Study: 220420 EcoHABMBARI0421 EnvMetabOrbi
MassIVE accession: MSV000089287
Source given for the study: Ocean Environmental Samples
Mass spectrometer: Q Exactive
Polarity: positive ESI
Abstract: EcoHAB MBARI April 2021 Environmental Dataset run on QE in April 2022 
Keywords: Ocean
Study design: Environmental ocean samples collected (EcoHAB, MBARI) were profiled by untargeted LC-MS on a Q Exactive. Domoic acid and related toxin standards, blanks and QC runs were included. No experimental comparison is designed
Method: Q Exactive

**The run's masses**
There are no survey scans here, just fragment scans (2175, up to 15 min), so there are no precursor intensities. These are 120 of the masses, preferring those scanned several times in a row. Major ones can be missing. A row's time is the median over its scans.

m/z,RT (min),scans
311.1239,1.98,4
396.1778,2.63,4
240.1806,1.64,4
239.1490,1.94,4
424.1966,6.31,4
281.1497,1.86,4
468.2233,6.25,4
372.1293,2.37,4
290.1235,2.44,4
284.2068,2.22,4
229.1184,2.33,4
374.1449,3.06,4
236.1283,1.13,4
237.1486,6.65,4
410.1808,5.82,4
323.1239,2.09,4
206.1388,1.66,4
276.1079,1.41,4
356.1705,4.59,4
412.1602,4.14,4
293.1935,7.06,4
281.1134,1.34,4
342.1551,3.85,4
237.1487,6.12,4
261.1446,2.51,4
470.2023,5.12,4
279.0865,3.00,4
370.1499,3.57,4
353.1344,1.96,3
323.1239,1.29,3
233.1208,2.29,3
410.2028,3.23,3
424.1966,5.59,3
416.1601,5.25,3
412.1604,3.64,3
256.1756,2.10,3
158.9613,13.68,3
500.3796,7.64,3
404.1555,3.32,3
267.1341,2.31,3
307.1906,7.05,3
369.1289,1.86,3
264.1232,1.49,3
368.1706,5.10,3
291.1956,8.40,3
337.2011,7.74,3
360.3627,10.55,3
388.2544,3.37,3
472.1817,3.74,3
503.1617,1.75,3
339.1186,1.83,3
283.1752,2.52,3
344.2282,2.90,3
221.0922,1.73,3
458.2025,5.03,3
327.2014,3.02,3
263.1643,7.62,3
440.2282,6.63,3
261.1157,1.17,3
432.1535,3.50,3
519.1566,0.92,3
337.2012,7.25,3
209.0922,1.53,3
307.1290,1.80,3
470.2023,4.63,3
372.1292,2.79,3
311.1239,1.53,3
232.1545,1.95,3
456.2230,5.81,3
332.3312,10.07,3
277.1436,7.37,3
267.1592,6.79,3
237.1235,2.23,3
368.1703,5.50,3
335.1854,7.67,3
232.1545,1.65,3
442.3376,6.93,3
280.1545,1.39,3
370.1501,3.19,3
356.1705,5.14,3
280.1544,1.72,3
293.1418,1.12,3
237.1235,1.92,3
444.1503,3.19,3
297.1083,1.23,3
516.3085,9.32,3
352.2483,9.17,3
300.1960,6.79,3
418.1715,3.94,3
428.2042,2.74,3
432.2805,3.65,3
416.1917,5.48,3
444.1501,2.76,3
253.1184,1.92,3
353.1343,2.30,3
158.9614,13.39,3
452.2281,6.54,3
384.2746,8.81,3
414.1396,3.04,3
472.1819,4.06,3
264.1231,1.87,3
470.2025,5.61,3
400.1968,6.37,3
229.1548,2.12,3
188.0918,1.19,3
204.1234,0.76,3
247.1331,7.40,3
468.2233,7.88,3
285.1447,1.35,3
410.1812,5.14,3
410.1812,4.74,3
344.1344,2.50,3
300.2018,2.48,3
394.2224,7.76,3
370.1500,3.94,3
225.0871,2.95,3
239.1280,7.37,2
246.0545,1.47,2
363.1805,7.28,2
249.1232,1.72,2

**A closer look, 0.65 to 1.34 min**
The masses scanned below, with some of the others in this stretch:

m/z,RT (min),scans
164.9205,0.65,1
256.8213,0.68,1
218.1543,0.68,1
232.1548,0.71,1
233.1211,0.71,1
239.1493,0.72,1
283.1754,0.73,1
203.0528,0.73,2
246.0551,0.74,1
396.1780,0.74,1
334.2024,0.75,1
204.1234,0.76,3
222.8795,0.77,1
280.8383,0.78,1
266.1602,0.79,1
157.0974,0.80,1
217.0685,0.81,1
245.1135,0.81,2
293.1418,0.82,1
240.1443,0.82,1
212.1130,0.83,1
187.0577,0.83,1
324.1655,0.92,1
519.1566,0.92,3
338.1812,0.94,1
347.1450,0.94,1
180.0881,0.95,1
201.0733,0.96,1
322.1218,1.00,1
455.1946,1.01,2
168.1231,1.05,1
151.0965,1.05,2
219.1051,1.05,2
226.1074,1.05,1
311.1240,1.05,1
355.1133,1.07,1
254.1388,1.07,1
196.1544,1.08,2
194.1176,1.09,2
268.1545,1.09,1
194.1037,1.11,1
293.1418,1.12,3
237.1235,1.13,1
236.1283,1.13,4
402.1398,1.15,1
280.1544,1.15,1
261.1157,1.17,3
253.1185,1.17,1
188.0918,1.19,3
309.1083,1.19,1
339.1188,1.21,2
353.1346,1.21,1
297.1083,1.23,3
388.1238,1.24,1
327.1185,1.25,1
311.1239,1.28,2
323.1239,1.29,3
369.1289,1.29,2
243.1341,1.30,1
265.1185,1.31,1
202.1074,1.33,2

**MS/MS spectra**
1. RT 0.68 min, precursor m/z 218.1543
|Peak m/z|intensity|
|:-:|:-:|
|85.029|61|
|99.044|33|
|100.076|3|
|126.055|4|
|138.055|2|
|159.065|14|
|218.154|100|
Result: No confident match or formula.

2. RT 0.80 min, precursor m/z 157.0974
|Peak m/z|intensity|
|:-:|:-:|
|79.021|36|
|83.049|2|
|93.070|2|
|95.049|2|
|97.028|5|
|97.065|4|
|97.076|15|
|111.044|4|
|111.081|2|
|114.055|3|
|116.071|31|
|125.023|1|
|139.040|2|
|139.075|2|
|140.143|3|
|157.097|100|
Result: Ion formula C7H13N2O2+; adduct and structure open. (p = 0.93).
Peak assignments: m/z 157.097 precursor; m/z 116.071 C5H10NO2+; m/z 114.055 C5H8NO2+; m/z 111.044 C6H7O2+; m/z 97.076 C5H9N2+; m/z 97.065 C6H9O+; m/z 97.028 C5H5O2+; m/z 95.049 C6H7O+; m/z 83.049 C5H7O+

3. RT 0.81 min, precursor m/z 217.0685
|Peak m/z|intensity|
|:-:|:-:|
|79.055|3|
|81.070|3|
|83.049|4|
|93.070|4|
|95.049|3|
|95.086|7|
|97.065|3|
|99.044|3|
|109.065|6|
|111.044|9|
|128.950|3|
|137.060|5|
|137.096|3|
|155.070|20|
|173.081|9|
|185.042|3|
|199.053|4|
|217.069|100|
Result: C7H14NaO6+; most likely C7H14O6 as [M+Na]+. No structure assigned. (p = 0.77).
Peak assignments: m/z 217.069 precursor; m/z 185.042 C6H10NaO5+; m/z 111.044 C6H7O2+; m/z 109.065 C7H9O+; m/z 99.044 C5H7O2+; m/z 97.065 C6H9O+; m/z 95.049 C6H7O+; m/z 83.049 C5H7O+; m/z 81.070 C6H9+; m/z 79.055 C6H7+

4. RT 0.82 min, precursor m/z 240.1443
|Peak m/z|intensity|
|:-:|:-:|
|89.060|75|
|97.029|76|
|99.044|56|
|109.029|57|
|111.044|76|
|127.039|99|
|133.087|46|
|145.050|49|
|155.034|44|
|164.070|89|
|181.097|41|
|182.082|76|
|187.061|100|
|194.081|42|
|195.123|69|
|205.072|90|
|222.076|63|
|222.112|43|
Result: Tentative composition C9H22NO6+. The call may need more than this one scan. (p = 0.80).
Peak assignments: m/z 195.123 C8H19O5+; m/z 145.050 C6H9O4+; m/z 133.087 C6H13O3+; m/z 127.039 C6H7O3+; m/z 111.044 C6H7O2+; m/z 109.029 C6H5O2+; m/z 99.044 C5H7O2+; m/z 97.029 C5H5O2+; m/z 89.060 C4H9O2+

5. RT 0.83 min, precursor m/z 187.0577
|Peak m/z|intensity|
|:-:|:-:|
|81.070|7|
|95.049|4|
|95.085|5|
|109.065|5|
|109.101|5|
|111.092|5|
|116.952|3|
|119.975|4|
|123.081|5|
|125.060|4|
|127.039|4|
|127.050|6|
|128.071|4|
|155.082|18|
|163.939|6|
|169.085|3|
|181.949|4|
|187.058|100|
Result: Tentative composition C6H12NaO5+. A better scan would help confirm this.

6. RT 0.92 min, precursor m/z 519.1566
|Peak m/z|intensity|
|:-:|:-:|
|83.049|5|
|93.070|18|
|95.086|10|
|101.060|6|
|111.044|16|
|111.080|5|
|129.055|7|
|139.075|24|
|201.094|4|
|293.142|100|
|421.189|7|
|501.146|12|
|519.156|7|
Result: Neutral losses: H2O to 501.146. Candidate ion formulas, none certain: C26H28N2NaO6S+ 0.55; C31H23N2O6+ 0.27. The first would be C26H28N2O6S as [M+Na]+. Under C26H28N2NaO6S+: fragments: 501.146 C26H26N2NaO5S+, 421.189 C26H26N2NaO2+, 201.094 C10H17O2S+, 139.075 C8H11O2+, 129.055 C6H9O3+, 111.080 C7H11O+, 111.044 C6H7O2+, 101.060 C5H9O2+, 95.086 C7H11+, 93.070 C7H9+, 83.049 C5H7O+.

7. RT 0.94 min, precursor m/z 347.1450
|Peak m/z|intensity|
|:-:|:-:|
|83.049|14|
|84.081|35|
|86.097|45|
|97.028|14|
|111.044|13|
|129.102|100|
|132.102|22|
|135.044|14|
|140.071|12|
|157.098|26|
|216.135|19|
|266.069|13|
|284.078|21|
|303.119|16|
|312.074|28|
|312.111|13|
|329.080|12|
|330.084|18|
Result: Tentatively Porphyra-334, COC1=C(NC(C(=O)O)C(C)O)CC(O)(CO)CC1=NCC(=O)O (C14H22N2O8, [M+H]+). A better scan would help confirm this. (p = 0.67).
Peak assignments: m/z 303.119 C12H19N2O7+; m/z 157.098 C7H13N2O2+; m/z 140.071 C7H10NO2+; m/z 135.044 C8H7O2+; m/z 132.102 C6H14NO2+; m/z 129.102 C6H13N2O+; m/z 111.044 C6H7O2+; m/z 97.028 C5H5O2+; m/z 86.097 C5H12N+; m/z 84.081 C5H10N+; m/z 83.049 C5H7O+
Chance of each structure for C14H22N2O8 [M+H]+: Porphyra-334, COC1=C(NC(C(=O)O)C(C)O)CC(O)(CO)CC1=NCC(=O)O: 0.67; Mytilin B, COC1=C(NCC(=O)O)CC(O)(CO)CC1=NC(C(=O)O)C(C)O: 0.07; COC1C(=NCC(=O)O)CC(O)(CO)CC1=NC(C(=O)O)C(C)O: 0.04; other: 0.22

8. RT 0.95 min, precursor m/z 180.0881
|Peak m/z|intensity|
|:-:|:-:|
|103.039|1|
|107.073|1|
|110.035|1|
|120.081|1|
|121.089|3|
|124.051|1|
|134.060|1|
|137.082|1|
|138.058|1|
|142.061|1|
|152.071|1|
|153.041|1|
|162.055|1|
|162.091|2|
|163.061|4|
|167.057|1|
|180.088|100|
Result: C7H10N5O+; most likely C7H9N5O as [M+H]+. No structure assigned.

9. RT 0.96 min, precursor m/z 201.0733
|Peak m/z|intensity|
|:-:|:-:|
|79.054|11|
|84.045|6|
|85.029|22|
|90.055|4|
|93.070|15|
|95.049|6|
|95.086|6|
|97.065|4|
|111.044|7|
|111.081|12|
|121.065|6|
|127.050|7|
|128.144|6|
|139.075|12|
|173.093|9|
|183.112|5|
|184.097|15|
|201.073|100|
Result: By mass alone: 127.050 C5H7N2O2+, 90.055 C3H8NO2+, 84.045 C4H6NO+. Possible markers: 84.045 (glutamate or glutamine fragment).

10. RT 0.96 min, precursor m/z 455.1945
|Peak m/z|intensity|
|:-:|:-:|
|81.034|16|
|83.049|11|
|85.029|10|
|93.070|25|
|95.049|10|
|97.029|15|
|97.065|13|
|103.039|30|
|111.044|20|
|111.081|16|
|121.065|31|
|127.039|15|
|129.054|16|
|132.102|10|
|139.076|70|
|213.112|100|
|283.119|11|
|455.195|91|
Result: By mass alone: 139.076 C8H11O2+, 132.102 C6H14NO2+, 129.054 C6H9O3+, 127.039 C6H7O3+, 121.065 C8H9O+, 111.081 C7H11O+, 111.044 C6H7O2+, 103.039 C4H7O3+, 97.065 C6H9O+, 97.029 C5H5O2+, 95.049 C6H7O+, 93.070 C7H9+, 85.029 C4H5O2+, 83.049 C5H7O+, 81.034 C5H5O+. Candidate ion formulas, none certain: C22H32ClN2O6+ 0.12.

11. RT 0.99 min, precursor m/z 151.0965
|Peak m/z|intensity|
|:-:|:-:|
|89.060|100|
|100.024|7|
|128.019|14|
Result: [M+H]+ of C6H14O4, probably Triethylene glycol, OCCOCCOCCO. (p = 0.80).
Peak assignments: m/z 89.060 C4H9O2+ from *CCOCCO
Chance of each structure for C6H14O4 [M+H]+: Triethylene glycol, OCCOCCOCCO: 0.80; other: 0.20

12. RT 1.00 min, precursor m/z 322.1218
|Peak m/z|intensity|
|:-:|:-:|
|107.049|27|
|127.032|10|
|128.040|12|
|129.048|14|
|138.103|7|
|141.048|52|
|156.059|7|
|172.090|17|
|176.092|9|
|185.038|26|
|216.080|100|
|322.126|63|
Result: Candidate ion formulas, none certain: C15H20N3O3S+ 0.62. The first would be C15H19N3O3S as [M+H]+. Under C15H20N3O3S+: fragments: 216.080 C8H14N3O2S+, 185.038 C7H9N2O2S+, 172.090 C7H14N3S+, 156.059 C6H10N3S+, 141.048 C6H9N2S+, 138.103 C7H12N3+, 129.048 C5H9N2S+, 127.032 C5H7N2S+, 107.049 C7H7O+.

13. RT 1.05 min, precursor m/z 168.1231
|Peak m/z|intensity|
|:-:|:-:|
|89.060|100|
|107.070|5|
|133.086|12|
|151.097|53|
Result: Appears at about the same time as scan 11, and together they fit one molecule, C6H14O4, as [M+H]+ there and [M+NH4]+ here. [M+NH4]+ of C6H14O4, probably Triethylene glycol, OCCOCCOCCO. (p = 0.81).
Peak assignments: m/z 151.097 C6H15O4+; m/z 133.086 C6H13O3+; m/z 107.070 C4H11O3+ from *OCCOCCO; m/z 89.060 C4H9O2+ from *CCOCCO
Chance of each structure for C6H14O4 [M+NH4]+: Triethylene glycol, OCCOCCOCCO: 0.81; other: 0.19

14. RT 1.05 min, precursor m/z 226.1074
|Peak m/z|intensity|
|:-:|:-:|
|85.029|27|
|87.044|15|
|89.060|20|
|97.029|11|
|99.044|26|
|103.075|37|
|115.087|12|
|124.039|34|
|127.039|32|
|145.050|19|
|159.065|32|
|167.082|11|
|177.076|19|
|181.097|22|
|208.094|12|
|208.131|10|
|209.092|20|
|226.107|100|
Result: Candidate ion formulas, none certain: C11H16NO4+ 0.85. The first would be C11H15NO4 as [M+H]+. Under C11H16NO4+: fragment formulas: 159.065 C7H11O4+, 145.050 C6H9O4+, 127.039 C6H7O3+, 124.039 C6H6NO2+, 103.075 C5H11O2+, 99.044 C5H7O2+, 97.029 C5H5O2+, 89.060 C4H9O2+, 87.044 C4H7O2+, 85.029 C4H5O2+.

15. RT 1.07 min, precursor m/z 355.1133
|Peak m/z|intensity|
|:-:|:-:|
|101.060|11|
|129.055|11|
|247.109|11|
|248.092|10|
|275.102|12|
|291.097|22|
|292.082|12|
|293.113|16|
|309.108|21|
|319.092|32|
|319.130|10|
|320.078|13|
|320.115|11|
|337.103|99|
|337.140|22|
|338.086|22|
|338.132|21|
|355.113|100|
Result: C15H19N2O8+; most likely C15H18N2O8 as [M+H]+. No structure assigned. (p = 0.86).
Peak assignments: m/z 355.113 precursor; m/z 338.086 C15H16NO8+; m/z 337.103 C15H17N2O7+; m/z 319.092 C15H15N2O6+; m/z 309.108 C14H17N2O6+; m/z 293.113 C14H17N2O5+; m/z 292.082 C14H14NO6+; m/z 275.102 C14H15N2O4+; m/z 248.092 C13H14NO4+; m/z 129.055 C6H9O3+; m/z 101.060 C5H9O2+

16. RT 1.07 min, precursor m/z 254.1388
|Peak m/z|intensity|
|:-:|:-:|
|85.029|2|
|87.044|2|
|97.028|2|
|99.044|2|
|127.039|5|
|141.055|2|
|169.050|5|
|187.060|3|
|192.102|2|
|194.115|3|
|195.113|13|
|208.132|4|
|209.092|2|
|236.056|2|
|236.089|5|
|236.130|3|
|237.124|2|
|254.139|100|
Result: Tentative composition C13H20NO4+.

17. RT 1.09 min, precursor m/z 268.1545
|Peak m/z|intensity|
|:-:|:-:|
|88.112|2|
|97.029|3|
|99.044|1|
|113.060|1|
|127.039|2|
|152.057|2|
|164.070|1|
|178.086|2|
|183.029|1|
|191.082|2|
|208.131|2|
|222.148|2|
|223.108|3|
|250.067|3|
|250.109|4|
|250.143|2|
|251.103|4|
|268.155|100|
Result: Tentative composition C14H22NO4+. (p = 0.85).
Peak assignments: m/z 268.155 precursor; m/z 178.086 C10H12NO2+; m/z 164.070 C9H10NO2+; m/z 127.039 C6H7O3+; m/z 113.060 C6H9O2+; m/z 99.044 C5H7O2+; m/z 97.029 C5H5O2+; m/z 88.112 C5H14N+

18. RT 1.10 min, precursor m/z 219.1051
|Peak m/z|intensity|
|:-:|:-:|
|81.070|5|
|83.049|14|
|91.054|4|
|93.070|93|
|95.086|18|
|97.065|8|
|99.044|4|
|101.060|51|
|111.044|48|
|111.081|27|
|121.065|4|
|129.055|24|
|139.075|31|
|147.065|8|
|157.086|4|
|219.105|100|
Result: Tentative composition C10H19O3S+. The call may need more than this one scan. (p = 0.73).
Peak assignments: m/z 219.105 precursor; m/z 157.086 C8H13O3+; m/z 139.075 C8H11O2+; m/z 129.055 C6H9O3+; m/z 121.065 C8H9O+; m/z 111.081 C7H11O+; m/z 111.044 C6H7O2+; m/z 101.060 C5H9O2+; m/z 99.044 C5H7O2+; m/z 97.065 C6H9O+; m/z 95.086 C7H11+; m/z 93.070 C7H9+; m/z 91.054 C7H7+; m/z 83.049 C5H7O+; m/z 81.070 C6H9+

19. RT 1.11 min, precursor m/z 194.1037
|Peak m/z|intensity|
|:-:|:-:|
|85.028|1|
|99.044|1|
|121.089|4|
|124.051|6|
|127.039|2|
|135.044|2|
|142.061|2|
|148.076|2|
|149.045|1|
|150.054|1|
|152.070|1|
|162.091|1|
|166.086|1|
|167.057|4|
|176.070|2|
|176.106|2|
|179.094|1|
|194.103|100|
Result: C8H12N5O+; most likely C8H11N5O as [M+H]+. No structure assigned.

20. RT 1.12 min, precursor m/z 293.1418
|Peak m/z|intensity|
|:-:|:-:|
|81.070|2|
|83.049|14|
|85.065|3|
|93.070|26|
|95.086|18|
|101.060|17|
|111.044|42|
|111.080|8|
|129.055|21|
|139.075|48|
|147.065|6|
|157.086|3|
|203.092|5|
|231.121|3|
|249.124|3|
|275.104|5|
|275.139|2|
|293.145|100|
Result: Candidate ion formulas, none certain: C13H25O5S+ 0.75. The first would be C13H24O5S as [M+H]+. Under C13H25O5S+: assigned product ions: 203.092 C9H15O5+, 157.086 C8H13O3+, 147.065 C6H11O4+, 139.075 C8H11O2+, 129.055 C6H9O3+, 111.080 C7H11O+, 111.044 C6H7O2+, 101.060 C5H9O2+, 95.086 C7H11+, 93.070 C7H9+, 85.065 C5H9O+, 83.049 C5H7O+, 81.070 C6H9+.

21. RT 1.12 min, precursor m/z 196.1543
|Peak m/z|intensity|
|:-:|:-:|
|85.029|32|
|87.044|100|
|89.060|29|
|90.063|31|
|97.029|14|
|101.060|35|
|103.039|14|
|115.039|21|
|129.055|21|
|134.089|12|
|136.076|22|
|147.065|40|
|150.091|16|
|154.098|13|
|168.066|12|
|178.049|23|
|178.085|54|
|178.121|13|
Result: C8H22NO4+; most likely C8H18O4 as [M+NH4]+. No structure assigned.

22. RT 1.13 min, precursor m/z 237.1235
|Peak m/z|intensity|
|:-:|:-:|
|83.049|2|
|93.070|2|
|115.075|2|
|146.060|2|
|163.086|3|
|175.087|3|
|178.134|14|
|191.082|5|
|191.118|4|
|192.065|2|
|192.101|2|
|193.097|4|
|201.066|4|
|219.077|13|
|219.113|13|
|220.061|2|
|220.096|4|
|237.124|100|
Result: Tentative composition C12H17N2O3+. (p = 0.81).
Peak assignments: m/z 237.124 precursor; m/z 220.096 C12H14NO3+; m/z 219.113 C12H15N2O2+; m/z 193.097 C10H13N2O2+; m/z 192.065 C10H10NO3+; m/z 191.118 C11H15N2O+; m/z 191.082 C10H11N2O2+; m/z 175.087 C10H11N2O+; m/z 146.060 C9H8NO+; m/z 115.075 C6H11O2+; m/z 93.070 C7H9+; m/z 83.049 C5H7O+

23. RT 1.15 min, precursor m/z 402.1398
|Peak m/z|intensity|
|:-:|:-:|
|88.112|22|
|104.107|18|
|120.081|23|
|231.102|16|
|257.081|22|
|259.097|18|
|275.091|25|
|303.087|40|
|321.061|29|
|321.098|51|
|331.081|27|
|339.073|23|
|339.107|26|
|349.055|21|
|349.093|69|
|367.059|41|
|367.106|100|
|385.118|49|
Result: Ion formula C17H24NO10+; adduct and structure open. (p = 1.00).
Peak assignments: m/z 349.093 C17H17O8+; m/z 331.081 C17H15O7+; m/z 321.098 C16H17O7+; m/z 321.061 C15H13O8+; m/z 303.087 C16H15O6+; m/z 275.091 C15H15O5+; m/z 259.097 C15H15O4+; m/z 257.081 C15H13O4+; m/z 231.102 C14H15O3+

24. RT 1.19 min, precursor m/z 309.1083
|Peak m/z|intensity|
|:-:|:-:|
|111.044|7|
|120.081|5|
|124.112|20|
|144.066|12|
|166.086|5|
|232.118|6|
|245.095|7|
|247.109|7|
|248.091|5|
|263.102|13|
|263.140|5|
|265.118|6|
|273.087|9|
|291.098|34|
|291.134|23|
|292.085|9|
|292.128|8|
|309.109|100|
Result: C14H17N2O6+; most likely C14H16N2O6 as [M+H]+. No structure assigned. (p = 0.70).
Peak assignments: m/z 309.109 precursor; m/z 291.098 C14H15N2O5+; m/z 273.087 C14H13N2O4+; m/z 265.118 C13H17N2O4+; m/z 263.102 C13H15N2O4+; m/z 248.091 C13H14NO4+; m/z 247.109 C13H15N2O3+; m/z 166.086 C9H12NO2+; m/z 144.066 C6H10NO3+; m/z 124.112 C8H14N+; m/z 120.081 C8H10N+; m/z 111.044 C6H7O2+
Chance of each structure for C14H16N2O6 [M+H]+: Indicaxanthin, O=C([O-])C1=CC(=CC=[N+]2CCCC2C(=O)O)CC(C(=O)O)N1: 0.12; other: 0.88

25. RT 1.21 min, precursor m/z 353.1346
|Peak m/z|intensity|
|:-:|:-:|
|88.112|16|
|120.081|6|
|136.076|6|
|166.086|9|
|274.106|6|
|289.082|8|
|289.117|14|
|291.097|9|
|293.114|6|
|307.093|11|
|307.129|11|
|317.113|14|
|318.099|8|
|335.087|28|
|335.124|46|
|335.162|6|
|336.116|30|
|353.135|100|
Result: Tentative composition C16H21N2O7+. (p = 0.85).
Peak assignments: m/z 353.135 precursor; m/z 335.124 C16H19N2O6+; m/z 317.113 C16H17N2O5+; m/z 307.129 C15H19N2O5+; m/z 307.093 C14H15N2O6+; m/z 293.114 C14H17N2O5+; m/z 291.097 C14H15N2O5+; m/z 289.082 C14H13N2O5+; m/z 274.106 C12H18O7+•; m/z 166.086 C9H12NO2+; m/z 136.076 C8H10NO+; m/z 120.081 C8H10N+; m/z 88.112 C5H14N+

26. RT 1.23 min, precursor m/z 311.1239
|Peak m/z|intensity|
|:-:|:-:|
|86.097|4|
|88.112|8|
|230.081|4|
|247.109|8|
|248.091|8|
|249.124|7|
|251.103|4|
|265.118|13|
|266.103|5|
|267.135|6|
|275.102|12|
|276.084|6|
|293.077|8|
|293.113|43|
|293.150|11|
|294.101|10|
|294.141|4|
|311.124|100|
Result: C14H19N2O6+; most likely C14H18N2O6 as [M+H]+. No structure assigned. (p = 0.86).
Peak assignments: m/z 311.124 precursor; m/z 293.113 C14H17N2O5+; m/z 275.102 C14H15N2O4+; m/z 266.103 C13H16NO5+; m/z 265.118 C13H17N2O4+; m/z 251.103 C12H15N2O4+; m/z 249.124 C13H17N2O3+; m/z 230.081 C13H12NO3+; m/z 88.112 C5H14N+; m/z 86.097 C5H12N+

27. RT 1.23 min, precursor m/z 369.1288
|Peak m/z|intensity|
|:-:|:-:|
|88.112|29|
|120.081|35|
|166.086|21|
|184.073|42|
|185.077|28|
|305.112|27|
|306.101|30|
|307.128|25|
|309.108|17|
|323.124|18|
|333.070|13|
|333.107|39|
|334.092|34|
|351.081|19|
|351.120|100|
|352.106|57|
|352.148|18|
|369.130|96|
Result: Neutral losses: H2O to 351.120, H2O + NH3 to 334.092, 2 H2O to 333.107, CH2O2 + H2O to 305.112. By mass alone: 120.081 C8H10N+, 88.112 C5H14N+. Possible markers: 120.081 (phenylalanine immonium).

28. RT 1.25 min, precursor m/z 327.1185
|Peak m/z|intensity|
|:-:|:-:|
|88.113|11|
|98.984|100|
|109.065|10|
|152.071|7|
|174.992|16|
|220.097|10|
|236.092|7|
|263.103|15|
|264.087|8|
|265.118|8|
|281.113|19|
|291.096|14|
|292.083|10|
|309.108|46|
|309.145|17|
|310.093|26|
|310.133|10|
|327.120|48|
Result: Ion formula C14H19N2O7+; adduct and structure open.

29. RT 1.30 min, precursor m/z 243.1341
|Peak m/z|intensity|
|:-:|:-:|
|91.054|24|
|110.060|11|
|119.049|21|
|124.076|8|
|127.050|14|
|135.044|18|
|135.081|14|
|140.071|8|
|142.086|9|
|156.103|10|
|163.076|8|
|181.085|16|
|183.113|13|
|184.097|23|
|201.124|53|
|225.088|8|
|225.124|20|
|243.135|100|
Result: C11H19N2O4+; most likely C11H18N2O4 as [M+H]+. No structure assigned. (p = 0.71).
Peak assignments: m/z 243.135 precursor; m/z 225.124 C11H17N2O3+; m/z 201.124 C9H17N2O3+; m/z 184.097 C9H14NO3+; m/z 183.113 C9H15N2O2+; m/z 163.076 C10H11O2+; m/z 156.103 C8H14NO2+; m/z 142.086 C7H12NO2+; m/z 140.071 C7H10NO2+; m/z 135.081 C9H11O+; m/z 135.044 C8H7O2+; m/z 127.050 C5H7N2O2+; m/z 124.076 C7H10NO+; m/z 119.049 C8H7O+; m/z 110.060 C6H8NO+; m/z 91.054 C7H7+

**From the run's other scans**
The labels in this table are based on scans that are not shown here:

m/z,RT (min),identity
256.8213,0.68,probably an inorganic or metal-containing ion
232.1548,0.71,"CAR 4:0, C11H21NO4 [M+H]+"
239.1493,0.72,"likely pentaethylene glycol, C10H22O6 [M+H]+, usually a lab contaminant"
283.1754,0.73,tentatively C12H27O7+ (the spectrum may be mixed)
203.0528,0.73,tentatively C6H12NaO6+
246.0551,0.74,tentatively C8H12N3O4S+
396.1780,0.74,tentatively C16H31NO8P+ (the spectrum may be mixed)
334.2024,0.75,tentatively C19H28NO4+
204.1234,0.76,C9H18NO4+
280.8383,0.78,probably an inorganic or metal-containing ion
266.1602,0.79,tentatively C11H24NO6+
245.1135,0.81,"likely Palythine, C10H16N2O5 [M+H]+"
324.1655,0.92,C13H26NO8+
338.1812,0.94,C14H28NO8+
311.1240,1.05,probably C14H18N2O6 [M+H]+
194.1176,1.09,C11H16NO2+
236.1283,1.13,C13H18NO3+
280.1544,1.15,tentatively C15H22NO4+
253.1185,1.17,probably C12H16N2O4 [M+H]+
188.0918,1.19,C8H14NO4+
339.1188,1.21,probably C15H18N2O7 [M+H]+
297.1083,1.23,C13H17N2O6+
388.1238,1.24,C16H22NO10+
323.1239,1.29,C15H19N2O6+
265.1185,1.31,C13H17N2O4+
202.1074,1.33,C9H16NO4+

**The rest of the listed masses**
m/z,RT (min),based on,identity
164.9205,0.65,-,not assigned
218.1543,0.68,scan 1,not assigned
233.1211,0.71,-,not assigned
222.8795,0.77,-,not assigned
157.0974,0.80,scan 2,C7H13N2O2+
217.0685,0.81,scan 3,probably C7H14O6 [M+Na]+
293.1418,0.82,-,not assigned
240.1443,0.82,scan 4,tentatively C9H22NO6+
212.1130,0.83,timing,probably [M+NH4]+ of the molecule that gives 217.0685 (C7H14O6)
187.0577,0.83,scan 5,tentatively C6H12NaO5+
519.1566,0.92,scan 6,not assigned
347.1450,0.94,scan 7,"tentatively Porphyra-334, C14H22N2O8 [M+H]+"
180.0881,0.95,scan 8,probably C7H9N5O [M+H]+
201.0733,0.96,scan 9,not assigned
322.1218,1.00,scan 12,not assigned
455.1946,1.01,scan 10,not assigned
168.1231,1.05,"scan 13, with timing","probably [M+NH4]+ of the molecule that gives 151.0965 (likely Triethylene glycol), usually a lab contaminant"
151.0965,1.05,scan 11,"likely Triethylene glycol, C6H14O4 [M+H]+, usually a lab contaminant"
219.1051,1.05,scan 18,tentatively C10H19O3S+
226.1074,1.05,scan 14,not assigned
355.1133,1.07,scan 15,probably C15H18N2O8 [M+H]+
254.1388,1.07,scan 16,tentatively C13H20NO4+
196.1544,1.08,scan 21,probably C8H18O4 [M+NH4]+
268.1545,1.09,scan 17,tentatively C14H22NO4+
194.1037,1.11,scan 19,probably C8H11N5O [M+H]+
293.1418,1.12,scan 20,not assigned
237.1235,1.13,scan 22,tentatively C12H17N2O3+
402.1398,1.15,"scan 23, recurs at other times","C17H24NO10+ (perhaps background, or a peak's tail)"
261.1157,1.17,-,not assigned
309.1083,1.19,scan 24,probably C14H16N2O6 [M+H]+
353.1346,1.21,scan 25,tentatively C16H21N2O7+
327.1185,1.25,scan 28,probably C14H19N2O7+
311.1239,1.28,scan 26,probably C14H18N2O6 [M+H]+
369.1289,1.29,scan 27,not assigned
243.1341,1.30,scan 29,probably C11H18N2O4 [M+H]+

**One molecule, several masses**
- At 0.81 min, 2 masses probably come from one molecule, C7H14O6: 217.0685 [M+Na]+ and 212.1130 [M+NH4]+.
- At 1.05 min, 2 masses probably come from one molecule, likely Triethylene glycol (C6H14O4), usually a lab contaminant: 151.0965 [M+H]+ and 168.1231 [M+NH4]+.